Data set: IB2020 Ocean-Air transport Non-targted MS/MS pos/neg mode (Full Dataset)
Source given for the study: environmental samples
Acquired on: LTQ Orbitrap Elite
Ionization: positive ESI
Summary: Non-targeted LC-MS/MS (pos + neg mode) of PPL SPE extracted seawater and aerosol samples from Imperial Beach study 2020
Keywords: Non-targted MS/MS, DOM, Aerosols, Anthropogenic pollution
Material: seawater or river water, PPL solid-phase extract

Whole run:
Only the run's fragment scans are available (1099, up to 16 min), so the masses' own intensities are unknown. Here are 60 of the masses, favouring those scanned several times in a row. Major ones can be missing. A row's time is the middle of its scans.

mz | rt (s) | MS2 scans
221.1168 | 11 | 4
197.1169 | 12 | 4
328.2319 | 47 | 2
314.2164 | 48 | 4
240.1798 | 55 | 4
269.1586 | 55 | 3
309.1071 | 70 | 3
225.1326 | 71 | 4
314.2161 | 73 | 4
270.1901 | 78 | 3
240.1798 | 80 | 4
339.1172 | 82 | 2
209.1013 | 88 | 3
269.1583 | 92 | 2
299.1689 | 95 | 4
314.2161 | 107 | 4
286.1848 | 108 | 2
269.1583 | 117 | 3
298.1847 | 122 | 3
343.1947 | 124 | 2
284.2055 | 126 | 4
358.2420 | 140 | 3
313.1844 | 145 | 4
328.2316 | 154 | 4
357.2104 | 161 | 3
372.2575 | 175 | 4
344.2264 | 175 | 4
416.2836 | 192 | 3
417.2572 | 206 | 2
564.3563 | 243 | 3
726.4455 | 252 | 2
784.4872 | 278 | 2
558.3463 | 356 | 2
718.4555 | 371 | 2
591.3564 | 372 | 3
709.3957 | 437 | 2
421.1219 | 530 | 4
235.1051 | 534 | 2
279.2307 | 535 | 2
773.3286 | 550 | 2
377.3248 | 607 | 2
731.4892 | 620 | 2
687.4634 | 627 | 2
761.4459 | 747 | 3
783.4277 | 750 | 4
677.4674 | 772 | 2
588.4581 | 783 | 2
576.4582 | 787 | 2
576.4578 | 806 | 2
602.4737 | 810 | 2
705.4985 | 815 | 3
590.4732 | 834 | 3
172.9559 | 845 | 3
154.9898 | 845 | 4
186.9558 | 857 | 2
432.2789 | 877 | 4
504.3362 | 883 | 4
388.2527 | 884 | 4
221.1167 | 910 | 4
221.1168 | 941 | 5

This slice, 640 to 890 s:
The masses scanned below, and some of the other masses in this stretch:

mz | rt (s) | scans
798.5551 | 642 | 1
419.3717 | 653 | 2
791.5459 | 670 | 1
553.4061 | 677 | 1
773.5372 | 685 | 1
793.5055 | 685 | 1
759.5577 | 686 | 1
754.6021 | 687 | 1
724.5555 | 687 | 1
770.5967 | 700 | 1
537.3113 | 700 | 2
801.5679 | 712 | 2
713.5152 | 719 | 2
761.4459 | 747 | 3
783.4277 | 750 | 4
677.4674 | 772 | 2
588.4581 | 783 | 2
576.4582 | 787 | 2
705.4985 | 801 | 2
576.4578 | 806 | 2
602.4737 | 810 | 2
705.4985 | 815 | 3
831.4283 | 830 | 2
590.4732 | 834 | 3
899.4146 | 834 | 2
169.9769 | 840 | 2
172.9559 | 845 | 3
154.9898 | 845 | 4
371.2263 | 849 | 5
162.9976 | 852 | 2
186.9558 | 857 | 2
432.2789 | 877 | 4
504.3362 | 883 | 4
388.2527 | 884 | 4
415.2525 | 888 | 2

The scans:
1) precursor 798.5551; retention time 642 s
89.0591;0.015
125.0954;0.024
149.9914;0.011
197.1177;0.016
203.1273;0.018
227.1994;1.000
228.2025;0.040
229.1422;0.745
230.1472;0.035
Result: Ion C40H80NO14+, likely [M+NH4]+ of C40H76O14; structure open. Estimated probability 0.79.
Structure candidates for C40H76O14 [M+NH4]+, most likely first: CCCCCCCCCCCC(=O)OCCOCCOCCOCCOCCOCCOCCOCCOCCOC(=O)CCCCCCCCC(=O)O (in silico): 0.15; something else: 0.85
Annotated peaks: 227.1994: C14H27O2+; 229.1422: C12H21O4+

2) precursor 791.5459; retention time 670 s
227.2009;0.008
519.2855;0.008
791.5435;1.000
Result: Ion formula C40H80NaO13+; adduct and structure open. This ion alone may not settle the call.

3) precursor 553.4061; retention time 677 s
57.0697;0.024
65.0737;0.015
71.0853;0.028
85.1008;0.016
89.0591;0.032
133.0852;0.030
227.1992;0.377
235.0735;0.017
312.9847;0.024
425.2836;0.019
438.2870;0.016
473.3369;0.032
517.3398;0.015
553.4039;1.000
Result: Ion formula probably C30H58NaO7+. This ion alone may not settle the call. Estimated probability 0.55.
Annotated peaks: 57.0697: C4H9+; 71.0853: C5H11+; 85.1008: C6H13+; 227.1992: C14H27O2+; 425.2836: C22H42NaO6+ loss of C8H16O; 553.4039: precursor

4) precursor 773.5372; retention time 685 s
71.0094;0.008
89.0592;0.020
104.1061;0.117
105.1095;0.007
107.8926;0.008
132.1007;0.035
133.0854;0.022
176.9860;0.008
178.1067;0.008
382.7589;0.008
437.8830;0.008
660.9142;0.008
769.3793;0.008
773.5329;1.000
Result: Ion formula probably C40H78NaO12+. This ion alone may not settle the call.

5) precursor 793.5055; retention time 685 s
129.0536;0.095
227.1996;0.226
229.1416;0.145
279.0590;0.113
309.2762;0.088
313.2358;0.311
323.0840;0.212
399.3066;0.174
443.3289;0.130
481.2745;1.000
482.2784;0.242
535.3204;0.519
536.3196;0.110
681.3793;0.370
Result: Ion formula probably C42H74NaO12+. Estimated probability 0.58.
Structure candidates for C42H74O12 [M+Na]+, most likely first: CCCCC(CC)COC(=O)CCCCC(=O)OCC(C)COC(=O)CCCCC(=O)OCC(C)COC(=O)CCCCC(=O)OCC(CC)CCCC (in silico): 0.11; something else: 0.89
Annotated peaks: 129.0536: C6H9O3+; 227.1996: C14H27O2+; 229.1416: C12H21O4+; 309.2762: C20H37O2+; 313.2358: C18H33O4+; 535.3204: C28H48NaO8+; 681.3793: C34H58NaO12+ loss of C8H16

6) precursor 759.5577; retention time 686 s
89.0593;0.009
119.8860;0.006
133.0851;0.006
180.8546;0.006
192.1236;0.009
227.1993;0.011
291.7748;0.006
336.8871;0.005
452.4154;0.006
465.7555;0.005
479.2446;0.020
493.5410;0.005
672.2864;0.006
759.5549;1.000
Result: Ion formula probably C40H80NaO11+. This ion alone may not settle the call.

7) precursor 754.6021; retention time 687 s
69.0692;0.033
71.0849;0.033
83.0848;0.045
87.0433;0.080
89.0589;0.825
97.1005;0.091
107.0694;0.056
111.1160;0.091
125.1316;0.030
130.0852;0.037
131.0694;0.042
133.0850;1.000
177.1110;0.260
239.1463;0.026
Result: Ion C40H84NO11+, likely [M+NH4]+ of C40H80O11; structure open. Estimated probability 0.76.
Structure candidates, most likely first: CCCCCCCCC=CCCCCCCCCCCOCCOCCOCCOCCOCCOCCOCCOCCOCCOCCO as [M+NH4]+ (in silico): 0.04; CC(=CCOCCOCCOCCOCCOCCOCCOCCOCCOCCOCCO)CCCC(C)CCCC(C)CCCC(C)C as [M+NH4]+ (in silico): 0.04; CCCCCCCCCCCCCCCCCCOCCOCCOCCOCCOCCOCCOCCOCCOCCOCCOCCN as [M+H]+: 0.03; something else: 0.89
Annotated peaks: 83.0848: C6H11+; 87.0433: C4H7O2+; 97.1005: C7H13+; 107.0694: C4H11O3+; 111.1160: C8H15+; 131.0694: C6H11O3+

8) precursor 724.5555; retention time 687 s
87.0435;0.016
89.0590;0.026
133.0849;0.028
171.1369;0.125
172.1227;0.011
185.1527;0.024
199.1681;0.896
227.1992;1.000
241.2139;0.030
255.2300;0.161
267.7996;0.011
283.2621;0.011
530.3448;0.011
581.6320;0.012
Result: [M+NH4]+ of C38H74O11; a weak lead is CCCCCCCCCCCC(=O)OCCOCCOCCOCCOCCOCCOCCOCCOC(=O)CCCCCCCCC or something close to it. Estimated probability 0.56.
Annotated peaks: 171.1369: C10H19O2+; 199.1681: C12H23O2+; 227.1992: C14H27O2+; 255.2300: C16H31O2+

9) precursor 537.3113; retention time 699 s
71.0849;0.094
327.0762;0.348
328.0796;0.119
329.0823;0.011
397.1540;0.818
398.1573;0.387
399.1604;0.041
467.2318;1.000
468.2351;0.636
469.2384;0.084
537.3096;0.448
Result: [M+H]+ of C33H45O4P; a weak lead is tris[4-(2-methylbutan-2-yl)phenyl] phosphate, CCC(C)(C)c1ccc(OP(=O)(Oc2ccc(C(C)(C)CC)cc2)Oc2ccc(C(C)(C)CC)cc2)cc1 or something close to it. Estimated probability 0.50.
Structure candidates for C33H45O4P [M+H]+, most likely first: tris[4-(2-methylbutan-2-yl)phenyl] phosphate, CCC(C)(C)c1ccc(OP(=O)(Oc2ccc(C(C)(C)CC)cc2)Oc2ccc(C(C)(C)CC)cc2)cc1: 0.42; tris[2-(2-methylbutan-2-yl)phenyl] phosphate, CCC(C)(C)c1ccccc1OP(=O)(Oc1ccccc1C(C)(C)CC)Oc1ccccc1C(C)(C)CC: 0.10; something else: 0.48
Annotated peaks: 71.0849: C5H11+; 327.0762: C18H16O4P+; 397.1540: C23H26O4P+ loss of C10H20; 467.2318: C28H36O4P+ loss of C5H10; 537.3096: precursor

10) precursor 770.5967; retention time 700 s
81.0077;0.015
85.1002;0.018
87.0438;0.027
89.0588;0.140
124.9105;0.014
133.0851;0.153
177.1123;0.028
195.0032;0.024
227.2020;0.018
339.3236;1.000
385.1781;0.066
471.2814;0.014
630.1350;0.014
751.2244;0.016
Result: Ion C40H84NO12+, likely [M+NH4]+ of C40H80O12; structure open. Estimated probability 0.83.
Structure candidates for C40H80O12 [M+NH4]+, most likely first: CCCCCCCCCCCCCCCCCCCC(=O)OCCOCCOCCOCCOCCOCCOCCOCCOCCOCCO (in silico): 0.14; CCCCCCCCC=CCCCCCCCCOCCOCCOCCOCCOCCOCCOCCOCCOCCOCCOCCO (in silico): 0.03; something else: 0.83
Annotated peaks: 89.0588: C4H9O2+; 133.0851: C6H13O3+; 339.3236: C22H43O2+

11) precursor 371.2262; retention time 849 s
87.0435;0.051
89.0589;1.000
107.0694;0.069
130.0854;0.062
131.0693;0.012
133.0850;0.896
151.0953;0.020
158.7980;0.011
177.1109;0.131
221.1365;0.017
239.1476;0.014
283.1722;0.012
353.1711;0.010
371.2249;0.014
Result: [M+H]+ of C16H34O9: Octaethylene glycol, OCCOCCOCCOCCOCCOCCOCCOCCO, or an isomer much like it. Estimated probability 0.93. Likely class: Organooxygen compounds.
Structure candidates for C16H34O9 [M+H]+, most likely first: Octaethylene glycol, OCCOCCOCCOCCOCCOCCOCCOCCO: 0.46; something else: 0.54
Annotated peaks: 87.0435: C4H7O2+; 89.0589: C4H9O2+; 107.0694: C4H11O3+; 133.0850: C6H13O3+; 371.2249: precursor

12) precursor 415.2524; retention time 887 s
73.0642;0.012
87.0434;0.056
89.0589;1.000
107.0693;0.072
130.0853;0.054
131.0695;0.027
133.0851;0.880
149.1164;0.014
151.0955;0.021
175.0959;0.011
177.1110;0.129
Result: Tentative: Nonaethylene glycol (C18H38O10, [M+H]+), C(COCCOCCOCCOCCOCCO)OCCOCCOCCO, or a close isomer. Belongs to Organic oxygen compounds / Organooxygen compounds.
Annotated peaks: 87.0434: C4H7O2+; 89.0589: C4H9O2+; 107.0693: C4H11O3+; 131.0695: C6H11O3+; 133.0851: C6H13O3+; 175.0959: C8H15O4+

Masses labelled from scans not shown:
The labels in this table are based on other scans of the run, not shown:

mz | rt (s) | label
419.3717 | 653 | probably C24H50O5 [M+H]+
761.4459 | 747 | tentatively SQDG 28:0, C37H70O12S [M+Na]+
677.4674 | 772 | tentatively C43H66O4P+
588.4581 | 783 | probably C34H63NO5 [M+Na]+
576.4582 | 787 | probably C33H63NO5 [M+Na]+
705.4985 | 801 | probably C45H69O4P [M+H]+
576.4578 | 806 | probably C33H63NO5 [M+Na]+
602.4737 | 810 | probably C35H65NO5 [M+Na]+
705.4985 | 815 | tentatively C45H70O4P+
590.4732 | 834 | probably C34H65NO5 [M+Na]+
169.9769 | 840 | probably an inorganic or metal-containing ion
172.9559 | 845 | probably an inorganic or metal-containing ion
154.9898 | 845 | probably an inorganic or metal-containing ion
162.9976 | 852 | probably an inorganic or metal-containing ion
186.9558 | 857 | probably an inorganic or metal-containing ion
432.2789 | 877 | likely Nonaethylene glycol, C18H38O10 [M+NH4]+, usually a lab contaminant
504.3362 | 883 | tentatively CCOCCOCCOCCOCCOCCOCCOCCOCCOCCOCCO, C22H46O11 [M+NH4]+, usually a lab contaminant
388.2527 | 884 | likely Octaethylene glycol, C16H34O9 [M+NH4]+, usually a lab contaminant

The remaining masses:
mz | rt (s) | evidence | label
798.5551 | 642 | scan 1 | probably C40H76O14 [M+NH4]+
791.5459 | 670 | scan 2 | probably C40H80NaO13+
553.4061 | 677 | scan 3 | tentatively C30H58NaO7+
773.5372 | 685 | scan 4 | tentatively C40H78NaO12+
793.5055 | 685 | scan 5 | tentatively C42H74NaO12+
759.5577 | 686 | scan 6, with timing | probably [M+Na]+ of the molecule that gives 754.6021 (C40H80O11)
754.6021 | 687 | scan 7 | probably C40H80O11 [M+NH4]+
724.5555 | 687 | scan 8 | tentatively CCCCCCCCCCCC(=O)OCCOCCOCCOCCOCCOCCOCCOCCOC(=O)CCCCCCCCC or an isomer, C38H74O11 [M+NH4]+, usually a lab contaminant
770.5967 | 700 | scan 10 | probably C40H80O12 [M+NH4]+
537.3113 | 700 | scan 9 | tentatively tris[4-(2-methylbutan-2-yl)phenyl] phosphate or an isomer, C33H45O4P [M+H]+, usually a lab contaminant
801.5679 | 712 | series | probably an ethoxylated polymer, in a series 44.026 Da apart in neutral mass
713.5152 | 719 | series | probably an ethoxylated polymer, in a series 44.026 Da apart in neutral mass
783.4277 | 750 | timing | probably [M+2Na-H]+ of the molecule that gives 761.4459 (tentatively SQDG 28:0)
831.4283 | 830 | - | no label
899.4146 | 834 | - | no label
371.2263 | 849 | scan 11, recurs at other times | Octaethylene glycol or an isomer, C16H34O9 [M+H]+, usually a lab contaminant (perhaps background, or a peak's tail)
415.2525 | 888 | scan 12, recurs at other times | tentatively Nonaethylene glycol or an isomer, C18H38O10 [M+H]+, usually a lab contaminant (perhaps background, or a peak's tail)

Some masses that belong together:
- At 687 s, 2 masses probably come from one molecule, C40H80O11: 754.6021 [M+NH4]+ and 759.5577 [M+Na]+.
- At 747 s, 2 masses probably come from one molecule, tentatively SQDG 28:0 (C37H70O12S): 761.4459 [M+Na]+ and 783.4277 [M+2Na-H]+.